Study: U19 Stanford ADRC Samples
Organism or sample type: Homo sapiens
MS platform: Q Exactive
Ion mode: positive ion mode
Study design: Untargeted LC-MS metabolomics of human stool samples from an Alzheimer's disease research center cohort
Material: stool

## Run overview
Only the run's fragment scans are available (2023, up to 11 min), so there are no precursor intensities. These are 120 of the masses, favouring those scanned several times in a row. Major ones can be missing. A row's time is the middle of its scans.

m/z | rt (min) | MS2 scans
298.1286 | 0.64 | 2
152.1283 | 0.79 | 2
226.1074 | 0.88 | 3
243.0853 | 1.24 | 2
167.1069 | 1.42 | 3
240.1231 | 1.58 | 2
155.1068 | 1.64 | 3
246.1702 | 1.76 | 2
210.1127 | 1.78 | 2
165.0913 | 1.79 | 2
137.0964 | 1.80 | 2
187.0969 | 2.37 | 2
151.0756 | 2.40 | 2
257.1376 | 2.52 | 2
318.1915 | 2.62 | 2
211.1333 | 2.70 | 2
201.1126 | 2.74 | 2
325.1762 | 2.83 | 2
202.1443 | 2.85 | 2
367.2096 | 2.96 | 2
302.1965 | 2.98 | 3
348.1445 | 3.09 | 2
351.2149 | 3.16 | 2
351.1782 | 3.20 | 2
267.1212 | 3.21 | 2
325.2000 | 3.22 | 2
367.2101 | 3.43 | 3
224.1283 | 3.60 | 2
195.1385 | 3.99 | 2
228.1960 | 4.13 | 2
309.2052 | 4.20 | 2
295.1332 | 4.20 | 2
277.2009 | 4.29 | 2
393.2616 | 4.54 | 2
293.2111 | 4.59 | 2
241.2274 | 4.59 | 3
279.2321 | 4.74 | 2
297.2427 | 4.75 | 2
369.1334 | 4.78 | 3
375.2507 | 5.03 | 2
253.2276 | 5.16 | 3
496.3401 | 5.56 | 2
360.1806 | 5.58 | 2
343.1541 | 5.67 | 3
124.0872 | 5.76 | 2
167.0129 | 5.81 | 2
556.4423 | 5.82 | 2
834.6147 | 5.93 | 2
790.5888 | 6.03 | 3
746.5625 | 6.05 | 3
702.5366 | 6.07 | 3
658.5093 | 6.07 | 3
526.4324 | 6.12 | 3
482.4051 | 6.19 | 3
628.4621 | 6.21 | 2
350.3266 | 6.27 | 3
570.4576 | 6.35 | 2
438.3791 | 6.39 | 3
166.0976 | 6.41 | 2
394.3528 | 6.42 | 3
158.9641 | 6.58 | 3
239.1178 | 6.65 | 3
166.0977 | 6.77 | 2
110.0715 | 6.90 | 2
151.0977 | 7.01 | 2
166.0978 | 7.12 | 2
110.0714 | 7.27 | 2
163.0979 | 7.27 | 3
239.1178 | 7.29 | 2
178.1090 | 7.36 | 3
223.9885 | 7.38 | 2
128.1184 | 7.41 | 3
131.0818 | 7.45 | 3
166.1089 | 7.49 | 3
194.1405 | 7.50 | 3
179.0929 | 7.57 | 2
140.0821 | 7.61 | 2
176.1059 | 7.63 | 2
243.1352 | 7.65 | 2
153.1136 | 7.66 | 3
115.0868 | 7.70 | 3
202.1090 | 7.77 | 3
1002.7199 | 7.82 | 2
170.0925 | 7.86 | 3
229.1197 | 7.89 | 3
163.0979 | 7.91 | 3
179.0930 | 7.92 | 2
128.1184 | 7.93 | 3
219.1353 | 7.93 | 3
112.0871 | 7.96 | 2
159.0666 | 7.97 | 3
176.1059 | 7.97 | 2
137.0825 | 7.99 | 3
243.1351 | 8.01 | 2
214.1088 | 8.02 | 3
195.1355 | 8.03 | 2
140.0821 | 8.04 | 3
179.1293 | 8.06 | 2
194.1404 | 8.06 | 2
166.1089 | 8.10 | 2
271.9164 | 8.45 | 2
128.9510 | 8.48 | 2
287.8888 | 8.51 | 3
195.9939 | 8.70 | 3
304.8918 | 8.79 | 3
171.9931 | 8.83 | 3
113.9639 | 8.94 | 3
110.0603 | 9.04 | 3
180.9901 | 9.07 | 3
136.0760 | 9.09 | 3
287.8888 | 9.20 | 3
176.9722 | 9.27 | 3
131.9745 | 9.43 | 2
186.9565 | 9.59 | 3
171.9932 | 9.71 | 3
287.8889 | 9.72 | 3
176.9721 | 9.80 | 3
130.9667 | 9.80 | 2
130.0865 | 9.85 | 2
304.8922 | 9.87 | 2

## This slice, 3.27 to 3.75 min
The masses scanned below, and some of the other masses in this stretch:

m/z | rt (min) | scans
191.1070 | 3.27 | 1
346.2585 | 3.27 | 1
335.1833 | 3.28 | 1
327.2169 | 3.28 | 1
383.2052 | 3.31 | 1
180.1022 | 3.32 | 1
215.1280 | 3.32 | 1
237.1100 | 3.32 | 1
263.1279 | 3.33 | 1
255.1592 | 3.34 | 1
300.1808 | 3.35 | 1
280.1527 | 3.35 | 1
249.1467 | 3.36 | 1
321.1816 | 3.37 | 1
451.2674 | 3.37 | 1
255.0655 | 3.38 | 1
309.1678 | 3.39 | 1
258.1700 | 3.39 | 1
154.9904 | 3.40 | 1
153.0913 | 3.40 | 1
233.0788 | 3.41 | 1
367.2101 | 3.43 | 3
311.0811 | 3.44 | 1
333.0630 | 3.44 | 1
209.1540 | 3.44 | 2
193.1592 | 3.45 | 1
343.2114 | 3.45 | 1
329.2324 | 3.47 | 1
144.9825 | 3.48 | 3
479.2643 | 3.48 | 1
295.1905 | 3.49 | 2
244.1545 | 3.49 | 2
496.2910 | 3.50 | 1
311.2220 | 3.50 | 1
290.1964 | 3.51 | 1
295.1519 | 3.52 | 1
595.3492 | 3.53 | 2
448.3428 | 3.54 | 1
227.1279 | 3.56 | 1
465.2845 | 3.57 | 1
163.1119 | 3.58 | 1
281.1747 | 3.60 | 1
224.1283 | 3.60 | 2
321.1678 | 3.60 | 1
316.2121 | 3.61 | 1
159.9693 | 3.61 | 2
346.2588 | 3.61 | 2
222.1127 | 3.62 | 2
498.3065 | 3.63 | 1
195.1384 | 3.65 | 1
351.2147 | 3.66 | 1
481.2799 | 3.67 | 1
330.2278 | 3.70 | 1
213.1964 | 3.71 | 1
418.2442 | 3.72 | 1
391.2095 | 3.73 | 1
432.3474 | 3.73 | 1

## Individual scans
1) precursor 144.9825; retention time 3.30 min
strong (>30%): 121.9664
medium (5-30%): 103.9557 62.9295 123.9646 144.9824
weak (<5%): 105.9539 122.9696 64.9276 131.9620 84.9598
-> Reads as inorganic or metal-containing ion. Confidence 0.80.

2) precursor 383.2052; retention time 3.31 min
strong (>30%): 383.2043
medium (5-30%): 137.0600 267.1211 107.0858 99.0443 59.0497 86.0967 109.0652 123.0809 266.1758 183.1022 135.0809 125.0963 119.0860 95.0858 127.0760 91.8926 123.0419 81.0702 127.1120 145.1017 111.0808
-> Low-mass fragments fit 145.1017 C11H13+, 135.0809 C9H11O+, 127.1120 C8H15O+, 127.0760 C7H11O2+, 125.0963 C8H13O+, 123.0809 C8H11O+, 119.0860 C9H11+, 111.0808 C7H11O+, 109.0652 C7H9O+, 107.0858 C8H11+, 99.0443 C5H7O2+, 95.0858 C7H11+, 86.0967 C5H12N+, 81.0702 C6H9+, 59.0497 C3H7O+. Commonly read as 86.0967 (leucine or isoleucine immonium), though other structures fit.

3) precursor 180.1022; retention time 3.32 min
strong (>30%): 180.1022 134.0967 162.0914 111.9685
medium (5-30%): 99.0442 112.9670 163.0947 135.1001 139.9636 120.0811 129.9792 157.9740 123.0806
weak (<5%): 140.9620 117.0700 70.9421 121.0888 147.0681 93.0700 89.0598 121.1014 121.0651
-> Likely formula C10H13NO2 ([M+H]+, ion C10H14NO2+). Confidence 0.94.
Assigned peaks:
- 180.1022 C10H14NO2+ precursor
- 162.0914 C10H12NO+ loss of H2O
- 134.0967 C9H12N+ loss of CH2O2
- 123.0806 C8H11O+ loss of C2H3NO
- 120.0811 C8H10N+ loss of C2H4O2
- 117.0700 C9H9+ loss of CH5NO2
- 99.0442 C5H7O2+ loss of C5H7N
- 93.0700 C7H9+ loss of C3H5NO2

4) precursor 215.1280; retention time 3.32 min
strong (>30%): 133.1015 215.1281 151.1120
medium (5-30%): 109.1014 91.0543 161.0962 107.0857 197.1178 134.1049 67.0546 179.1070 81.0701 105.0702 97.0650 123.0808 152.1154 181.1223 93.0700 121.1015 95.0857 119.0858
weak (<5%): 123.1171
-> Tentatively the lipid FA 11:2;O2 (C11H18O4, [M+H]+). Confidence 0.60.
Assigned peaks:
- 215.1281 C11H19O4+ precursor
- 197.1178 C11H17O3+ loss of H2O
- 179.1070 C11H15O2+ loss of 2 H2O
- 161.0962 C11H13O+ loss of 3 H2O
- 151.1120 C10H15O+ loss of CH2O2 + H2O
- 133.1015 C10H13+
- 123.1171 C9H15+ loss of C2H4O4
- 123.0808 C8H11O+ loss of C3H8O3
- 121.1015 C9H13+ loss of C2H6O4
- 119.0858 C9H11+
- 109.1014 C8H13+
- 107.0857 C8H11+
- 105.0702 C8H9+
- 97.0650 C6H9O+
- 95.0857 C7H11+
- 93.0700 C7H9+
- 91.0543 C7H7+
- 81.0701 C6H9+
- 67.0546 C5H7+

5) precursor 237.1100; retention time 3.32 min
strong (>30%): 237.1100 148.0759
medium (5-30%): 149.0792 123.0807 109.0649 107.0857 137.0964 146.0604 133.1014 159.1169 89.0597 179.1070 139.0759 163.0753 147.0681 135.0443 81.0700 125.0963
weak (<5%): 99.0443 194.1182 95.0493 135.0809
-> Elutes with scan 4, and the two masses fit one molecule, C11H18O4, as [M+H]+ there and [M+Na]+ here. That would make the ion C11H18NaO4+.
Assigned peaks:
- 237.1100 C11H18NaO4+ precursor
- 179.1070 C11H15O2+
- 163.0753 C10H11O2+
- 139.0759 C8H11O2+ loss of C3H7NaO2
- 137.0964 C9H13O+
- 135.0809 C9H11O+
- 135.0443 C8H7O2+
- 133.1014 C10H13+
- 125.0963 C8H13O+
- 123.0807 C8H11O+
- 109.0649 C7H9O+
- 107.0857 C8H11+
- 99.0443 C5H7O2+
- 95.0493 C6H7O+
- 89.0597 C4H9O2+
- 81.0700 C6H9+

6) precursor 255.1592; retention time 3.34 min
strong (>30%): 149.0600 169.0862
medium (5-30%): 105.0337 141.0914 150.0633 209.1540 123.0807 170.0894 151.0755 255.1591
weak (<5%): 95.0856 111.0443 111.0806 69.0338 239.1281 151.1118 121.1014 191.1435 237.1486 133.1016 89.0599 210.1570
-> Likely formula C14H22O4 ([M+H]+, ion C14H23O4+). Some main peaks are unassigned, so the spectrum may be mixed.

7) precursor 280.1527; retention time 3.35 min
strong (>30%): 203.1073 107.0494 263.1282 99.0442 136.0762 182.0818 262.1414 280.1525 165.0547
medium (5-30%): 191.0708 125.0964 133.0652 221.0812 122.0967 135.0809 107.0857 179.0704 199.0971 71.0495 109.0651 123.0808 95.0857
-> Likely formula C13H23NO4 ([M+Na]+, ion C13H23NNaO4+). This ion alone may not settle the call. Confidence 0.73.
Assigned peaks:
- 280.1525 C13H23NNaO4+ precursor
- 262.1414 C13H21NNaO3+ loss of H2O
- 203.1073 C13H15O2+
- 199.0971 C10H15O4+ loss of C3H8NNa
- 182.0818 C9H12NO3+
- 179.0704 C10H11O3+
- 136.0762 C8H10NO+
- 135.0809 C9H11O+
- 133.0652 C9H9O+
- 125.0964 C8H13O+
- 123.0808 C8H11O+
- 122.0967 C8H12N+
- 109.0651 C7H9O+
- 107.0857 C8H11+
- 107.0494 C7H7O+
- 99.0442 C5H7O2+
- 95.0857 C7H11+
- 71.0495 C4H7O+

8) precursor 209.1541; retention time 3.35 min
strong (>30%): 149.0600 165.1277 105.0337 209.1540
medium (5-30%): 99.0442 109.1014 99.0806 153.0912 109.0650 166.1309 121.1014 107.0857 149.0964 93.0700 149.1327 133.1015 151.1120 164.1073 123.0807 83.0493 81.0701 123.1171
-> Likely formula C13H20O2 ([M+H]+, ion C13H21O2+). Confidence 0.89.
Assigned peaks:
- 209.1540 C13H21O2+ precursor
- 165.1277 C11H17O+ loss of C2H4O
- 153.0912 C9H13O2+ loss of C4H8
- 151.1120 C10H15O+ loss of C3H6O
- 149.1327 C11H17+ loss of C2H4O2
- 149.0964 C10H13O+ loss of C3H8O
- 133.1015 C10H13+ loss of C3H8O2
- 123.1171 C9H15+ loss of C4H6O2
- 123.0807 C8H11O+ loss of C5H10O
- 121.1014 C9H13+ loss of C4H8O2
- 109.1014 C8H13+
- 109.0650 C7H9O+
- 107.0857 C8H11+
- 105.0337 C7H5O+
- 99.0806 C6H11O+
- 99.0442 C5H7O2+
- 93.0700 C7H9+
- 83.0493 C5H7O+
- 81.0701 C6H9+

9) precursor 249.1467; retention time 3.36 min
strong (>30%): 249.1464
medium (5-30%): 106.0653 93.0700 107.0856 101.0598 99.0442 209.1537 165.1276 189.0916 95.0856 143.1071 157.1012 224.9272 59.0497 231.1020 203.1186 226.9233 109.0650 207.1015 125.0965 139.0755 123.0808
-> Low-mass fragments fit 165.1276 C11H17O+, 157.1012 C12H13+, 143.1071 C8H15O2+, 125.0965 C8H13O+, 123.0808 C8H11O+, 109.0650 C7H9O+, 107.0856 C8H11+, 101.0598 C5H9O2+, 99.0442 C5H7O2+, 95.0856 C7H11+, 93.0700 C7H9+, 59.0497 C3H7O+.

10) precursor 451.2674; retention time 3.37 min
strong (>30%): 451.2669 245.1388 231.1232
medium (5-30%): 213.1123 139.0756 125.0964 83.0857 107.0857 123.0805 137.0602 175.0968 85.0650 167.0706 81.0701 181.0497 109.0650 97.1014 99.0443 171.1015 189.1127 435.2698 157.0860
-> Low-mass fragments fit 157.0860 C8H13O3+, 137.0602 C8H9O2+, 125.0964 C8H13O+, 123.0805 C8H11O+, 109.0650 C7H9O+, 107.0857 C8H11+, 99.0443 C5H7O2+, 97.1014 C7H13+, 85.0650 C5H9O+, 83.0857 C6H11+, 81.0701 C6H9+.

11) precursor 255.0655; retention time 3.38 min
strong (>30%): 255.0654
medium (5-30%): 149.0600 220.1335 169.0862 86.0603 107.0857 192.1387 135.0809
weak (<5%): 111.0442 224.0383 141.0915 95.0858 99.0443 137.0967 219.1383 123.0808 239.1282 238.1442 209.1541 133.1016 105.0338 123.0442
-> Tentative composition C15H11O4+. A better scan would help confirm this.

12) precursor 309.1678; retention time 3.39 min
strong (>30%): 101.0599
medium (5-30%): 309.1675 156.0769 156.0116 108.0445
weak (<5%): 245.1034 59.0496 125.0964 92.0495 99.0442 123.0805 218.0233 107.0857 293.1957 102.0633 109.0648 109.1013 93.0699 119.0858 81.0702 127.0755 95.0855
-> Low-mass fragments fit 156.0769 C6H10N3O2+, 108.0445 C6H6NO+, 101.0599 C5H9O2+.

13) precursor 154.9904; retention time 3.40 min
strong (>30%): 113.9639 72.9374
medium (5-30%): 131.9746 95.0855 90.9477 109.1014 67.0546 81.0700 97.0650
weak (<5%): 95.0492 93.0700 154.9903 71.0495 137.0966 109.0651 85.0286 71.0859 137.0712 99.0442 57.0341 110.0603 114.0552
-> Probably not a sample metabolite as such: iron adduct ion, FeC4H7N2O+. Confidence 0.96.

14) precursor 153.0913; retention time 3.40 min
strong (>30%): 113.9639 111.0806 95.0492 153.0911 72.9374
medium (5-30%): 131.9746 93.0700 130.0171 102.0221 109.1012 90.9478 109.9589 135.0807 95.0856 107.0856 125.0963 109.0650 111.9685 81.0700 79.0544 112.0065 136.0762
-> Likely formula C9H12O2 ([M+H]+, ion C9H13O2+).

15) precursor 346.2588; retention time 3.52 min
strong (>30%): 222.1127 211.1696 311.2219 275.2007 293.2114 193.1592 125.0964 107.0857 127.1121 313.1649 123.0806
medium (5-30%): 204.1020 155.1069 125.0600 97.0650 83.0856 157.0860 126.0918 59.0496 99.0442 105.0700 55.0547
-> Composition C18H36NO5+; not identified further. Confidence 0.93.
Assigned peaks:
- 311.2219 C18H31O4+ loss of H2O + NH3
- 293.2114 C18H29O3+ loss of 2 H2O + NH3
- 275.2007 C18H27O2+
- 211.1696 C13H23O2+
- 157.0860 C8H13O3+
- 155.1069 C9H15O2+
- 127.1121 C8H15O+
- 125.0964 C8H13O+
- 125.0600 C7H9O2+
- 123.0806 C8H11O+
- 107.0857 C8H11+
- 105.0700 C8H9+
- 99.0442 C5H7O2+
- 97.0650 C6H9O+
- 83.0856 C6H11+
- 59.0496 C3H7O+
- 55.0547 C4H7+

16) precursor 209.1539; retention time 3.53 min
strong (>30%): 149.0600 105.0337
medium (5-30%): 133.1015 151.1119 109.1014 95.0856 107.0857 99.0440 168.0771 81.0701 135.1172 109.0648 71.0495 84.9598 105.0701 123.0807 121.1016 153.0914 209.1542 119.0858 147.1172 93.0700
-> Likely formula C13H20O2 ([M+H]+, ion C13H21O2+). Confidence 0.84.
Possible structures for C13H20O2 [M+H]+ (probability):
- CC(=O)C=CC12OC1(C)CCCC2(C)C 12%
- CC1=CC(=O)CC(C)(C)C1C=CC(C)O 6%
- none of these 82%
Assigned peaks:
- 209.1542 C13H21O2+ precursor
- 153.0914 C9H13O2+ loss of C4H8
- 151.1119 C10H15O+ loss of C3H6O
- 147.1172 C11H15+ loss of C2H6O2
- 135.1172 C10H15+ loss of C3H6O2
- 133.1015 C10H13+ loss of C3H8O2
- 123.0807 C8H11O+ loss of C5H10O
- 121.1016 C9H13+ loss of C4H8O2
- 119.0858 C9H11+ loss of C4H10O2
- 109.1014 C8H13+
- 109.0648 C7H9O+
- 107.0857 C8H11+
- 105.0701 C8H9+
- 105.0337 C7H5O+
- 99.0440 C5H7O2+
- 95.0856 C7H11+
- 93.0700 C7H9+
- 81.0701 C6H9+
- 71.0495 C4H7O+

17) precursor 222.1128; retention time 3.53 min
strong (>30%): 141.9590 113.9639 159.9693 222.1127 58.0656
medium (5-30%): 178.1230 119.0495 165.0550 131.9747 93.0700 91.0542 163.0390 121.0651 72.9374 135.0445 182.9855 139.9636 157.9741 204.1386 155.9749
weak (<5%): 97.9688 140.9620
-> Tentative composition C12H16NO3+. Some main peaks are unassigned, so the spectrum may be mixed.

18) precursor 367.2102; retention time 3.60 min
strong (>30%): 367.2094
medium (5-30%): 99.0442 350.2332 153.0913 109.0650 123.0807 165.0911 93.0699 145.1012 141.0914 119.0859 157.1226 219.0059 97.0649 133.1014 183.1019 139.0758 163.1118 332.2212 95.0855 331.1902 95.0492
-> Neutral losses: 2 H2O to 331.1902. Low-mass fragments fit 163.1118 C11H15O+, 157.1226 C9H17O2+, 145.1012 C11H13+, 141.0914 C8H13O2+, 139.0758 C8H11O2+, 133.1014 C10H13+, 123.0807 C8H11O+, 119.0859 C9H11+, 109.0650 C7H9O+, 99.0442 C5H7O2+, 97.0649 C6H9O+, 95.0855 C7H11+, 95.0492 C6H7O+, 93.0699 C7H9+.

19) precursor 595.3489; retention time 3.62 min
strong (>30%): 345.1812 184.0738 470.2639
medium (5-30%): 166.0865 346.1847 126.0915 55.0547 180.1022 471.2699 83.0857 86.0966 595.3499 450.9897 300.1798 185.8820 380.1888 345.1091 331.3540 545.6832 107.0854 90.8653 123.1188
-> Low-mass fragments fit 126.0915 C7H12NO+, 107.0854 C8H11+, 86.0966 C5H12N+, 83.0857 C6H11+, 55.0547 C4H7+.

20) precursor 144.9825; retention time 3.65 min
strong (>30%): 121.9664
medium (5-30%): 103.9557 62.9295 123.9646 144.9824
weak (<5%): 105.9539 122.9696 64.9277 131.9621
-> Reads as inorganic or metal-containing ion. Confidence 0.80.

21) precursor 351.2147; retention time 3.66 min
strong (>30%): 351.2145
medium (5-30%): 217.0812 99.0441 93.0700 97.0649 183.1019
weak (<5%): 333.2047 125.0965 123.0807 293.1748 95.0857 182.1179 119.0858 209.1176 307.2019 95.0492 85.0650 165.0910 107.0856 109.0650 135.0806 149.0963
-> Likely formula C18H32O5 ([M+Na]+, ion C18H32NaO5+). This ion alone may not settle the call. Confidence 0.86.
Assigned peaks:
- 351.2145 C18H32NaO5+ precursor
- 333.2047 C18H30NaO4+ loss of H2O
- 209.1176 C12H17O3+
- 183.1019 C10H15O3+
- 165.0910 C10H13O2+
- 149.0963 C10H13O+
- 135.0806 C9H11O+
- 125.0965 C8H13O+
- 123.0807 C8H11O+
- 119.0858 C9H11+
- 109.0650 C7H9O+
- 107.0856 C8H11+
- 99.0441 C5H7O2+
- 97.0649 C6H9O+
- 95.0857 C7H11+
- 95.0492 C6H7O+
- 93.0700 C7H9+
- 85.0650 C5H9O+

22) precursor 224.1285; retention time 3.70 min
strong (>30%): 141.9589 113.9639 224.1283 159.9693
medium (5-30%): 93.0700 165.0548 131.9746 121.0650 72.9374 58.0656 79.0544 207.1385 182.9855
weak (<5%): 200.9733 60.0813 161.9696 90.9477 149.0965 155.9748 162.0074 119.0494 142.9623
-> Composition C12H18NO3+; not identified further. A better scan would help confirm this. Some main peaks are unassigned, so the spectrum may be mixed.

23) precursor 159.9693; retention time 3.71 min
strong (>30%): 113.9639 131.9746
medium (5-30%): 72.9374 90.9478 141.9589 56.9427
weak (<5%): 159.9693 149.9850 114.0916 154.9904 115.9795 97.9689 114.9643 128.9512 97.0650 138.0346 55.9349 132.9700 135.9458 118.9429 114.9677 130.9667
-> Reads as inorganic or metal-containing ion. Confidence 0.80.

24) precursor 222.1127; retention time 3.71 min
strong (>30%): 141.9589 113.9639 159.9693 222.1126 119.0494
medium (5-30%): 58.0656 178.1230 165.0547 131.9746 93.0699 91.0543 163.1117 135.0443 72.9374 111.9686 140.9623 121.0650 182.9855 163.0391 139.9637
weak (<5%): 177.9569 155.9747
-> Tentative composition C12H16NO3+. Some main peaks are unassigned, so the spectrum may be mixed.

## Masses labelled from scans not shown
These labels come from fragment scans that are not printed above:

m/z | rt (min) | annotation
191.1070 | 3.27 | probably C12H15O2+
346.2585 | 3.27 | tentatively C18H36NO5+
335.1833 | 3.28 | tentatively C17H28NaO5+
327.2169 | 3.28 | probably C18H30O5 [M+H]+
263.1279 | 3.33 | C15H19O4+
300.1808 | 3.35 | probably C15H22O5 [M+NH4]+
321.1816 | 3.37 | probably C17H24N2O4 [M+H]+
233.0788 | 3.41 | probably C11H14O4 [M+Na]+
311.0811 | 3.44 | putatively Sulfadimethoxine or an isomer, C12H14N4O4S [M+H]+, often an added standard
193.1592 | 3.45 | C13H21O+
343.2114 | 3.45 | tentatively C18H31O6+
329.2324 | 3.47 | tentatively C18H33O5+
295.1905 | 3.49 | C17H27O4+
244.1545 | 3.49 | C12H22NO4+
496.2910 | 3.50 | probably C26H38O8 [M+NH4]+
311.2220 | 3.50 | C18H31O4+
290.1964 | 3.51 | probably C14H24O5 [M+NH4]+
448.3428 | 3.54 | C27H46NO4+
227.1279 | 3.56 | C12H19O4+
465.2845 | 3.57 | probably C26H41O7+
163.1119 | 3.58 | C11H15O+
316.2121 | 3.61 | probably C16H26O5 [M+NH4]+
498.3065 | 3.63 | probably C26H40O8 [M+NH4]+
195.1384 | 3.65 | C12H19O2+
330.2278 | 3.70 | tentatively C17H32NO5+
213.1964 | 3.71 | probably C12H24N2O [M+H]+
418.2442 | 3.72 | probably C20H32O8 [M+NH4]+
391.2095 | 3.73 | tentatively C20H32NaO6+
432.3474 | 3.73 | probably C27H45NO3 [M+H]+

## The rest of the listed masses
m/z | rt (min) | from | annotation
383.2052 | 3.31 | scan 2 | unknown
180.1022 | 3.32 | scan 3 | probably C10H13NO2 [M+H]+
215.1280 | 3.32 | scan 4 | tentatively FA 11:2;O2, C11H18O4 [M+H]+
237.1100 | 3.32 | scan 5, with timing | probably [M+Na]+ of the molecule that gives 215.1280 (tentatively FA 11:2;O2)
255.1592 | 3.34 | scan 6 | probably C14H22O4 [M+H]+ (the spectrum may be mixed)
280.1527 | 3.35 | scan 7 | probably C13H23NO4 [M+Na]+
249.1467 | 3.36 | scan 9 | unknown
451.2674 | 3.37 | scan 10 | unknown
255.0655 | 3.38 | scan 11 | tentatively C15H11O4+
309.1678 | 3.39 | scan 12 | unknown
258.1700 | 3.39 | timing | probably [M+H]+ of the molecule that gives 280.1527 (C13H23NO4)
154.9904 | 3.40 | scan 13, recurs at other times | probably an iron adduct ion (perhaps background, or a peak's tail)
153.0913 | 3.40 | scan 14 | probably C9H12O2 [M+H]+
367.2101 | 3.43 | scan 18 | unknown
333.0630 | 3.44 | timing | probably [M+Na]+ of the molecule that gives 311.0811 (putatively Sulfadimethoxine or an isomer), often an added standard
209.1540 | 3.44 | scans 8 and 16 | probably C13H20O2 [M+H]+
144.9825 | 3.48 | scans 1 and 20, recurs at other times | probably an inorganic or metal-containing ion (perhaps background, or a peak's tail)
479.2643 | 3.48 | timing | probably [M+H]+ of the molecule that gives 496.2910 (C26H38O8)
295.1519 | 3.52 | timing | probably [M+Na]+ of the molecule that gives 290.1964 (C14H24O5)
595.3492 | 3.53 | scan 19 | unknown
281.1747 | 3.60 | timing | probably [M+H-H2O]+ of the molecule that gives 316.2121 (C16H26O5)
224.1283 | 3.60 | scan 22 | probably C12H18NO3+ (the spectrum may be mixed)
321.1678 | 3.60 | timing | probably [M+Na]+ of the molecule that gives 316.2121 (C16H26O5)
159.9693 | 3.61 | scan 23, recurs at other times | probably an inorganic or metal-containing ion (perhaps background, or a peak's tail)
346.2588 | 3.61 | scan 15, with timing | probably [M+NH4]+ of the molecule that gives 351.2147 (C18H32O5)
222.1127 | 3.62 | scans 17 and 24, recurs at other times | tentatively C12H16NO3+ (the spectrum may be mixed) (perhaps background, or a peak's tail)
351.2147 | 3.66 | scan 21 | probably C18H32O5 [M+Na]+
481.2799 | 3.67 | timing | probably [M+H]+ of the molecule that gives 498.3065 (C26H40O8)

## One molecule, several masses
- At 3.32 min, 2 masses probably come from one molecule, tentatively FA 11:2;O2 (C11H18O4): 215.1280 [M+H]+ and 237.1100 [M+Na]+.
- At 3.35 min, 2 masses probably come from one molecule, C13H23NO4: 280.1527 [M+Na]+ and 258.1700 [M+H]+.
- At 3.44 min, 2 masses probably come from one molecule, putatively Sulfadimethoxine or an isomer (C12H14N4O4S), often an added standard: 311.0811 [M+H]+ and 333.0630 [M+Na]+.
- At 3.50 min, 2 masses probably come from one molecule, C26H38O8: 496.2910 [M+NH4]+ and 479.2643 [M+H]+.
- At 3.51 min, 2 masses probably come from one molecule, C14H24O5: 290.1964 [M+NH4]+ and 295.1519 [M+Na]+.
- At 3.61 min, 3 masses probably come from one molecule, C16H26O5: 316.2121 [M+NH4]+, 321.1678 [M+Na]+ and 281.1747 [M+H-H2O]+.
- At 3.63 min, 2 masses probably come from one molecule, C26H40O8: 498.3065 [M+NH4]+ and 481.2799 [M+H]+.
- At 3.66 min, 2 masses probably come from one molecule, C18H32O5: 351.2147 [M+Na]+ and 346.2588 [M+NH4]+.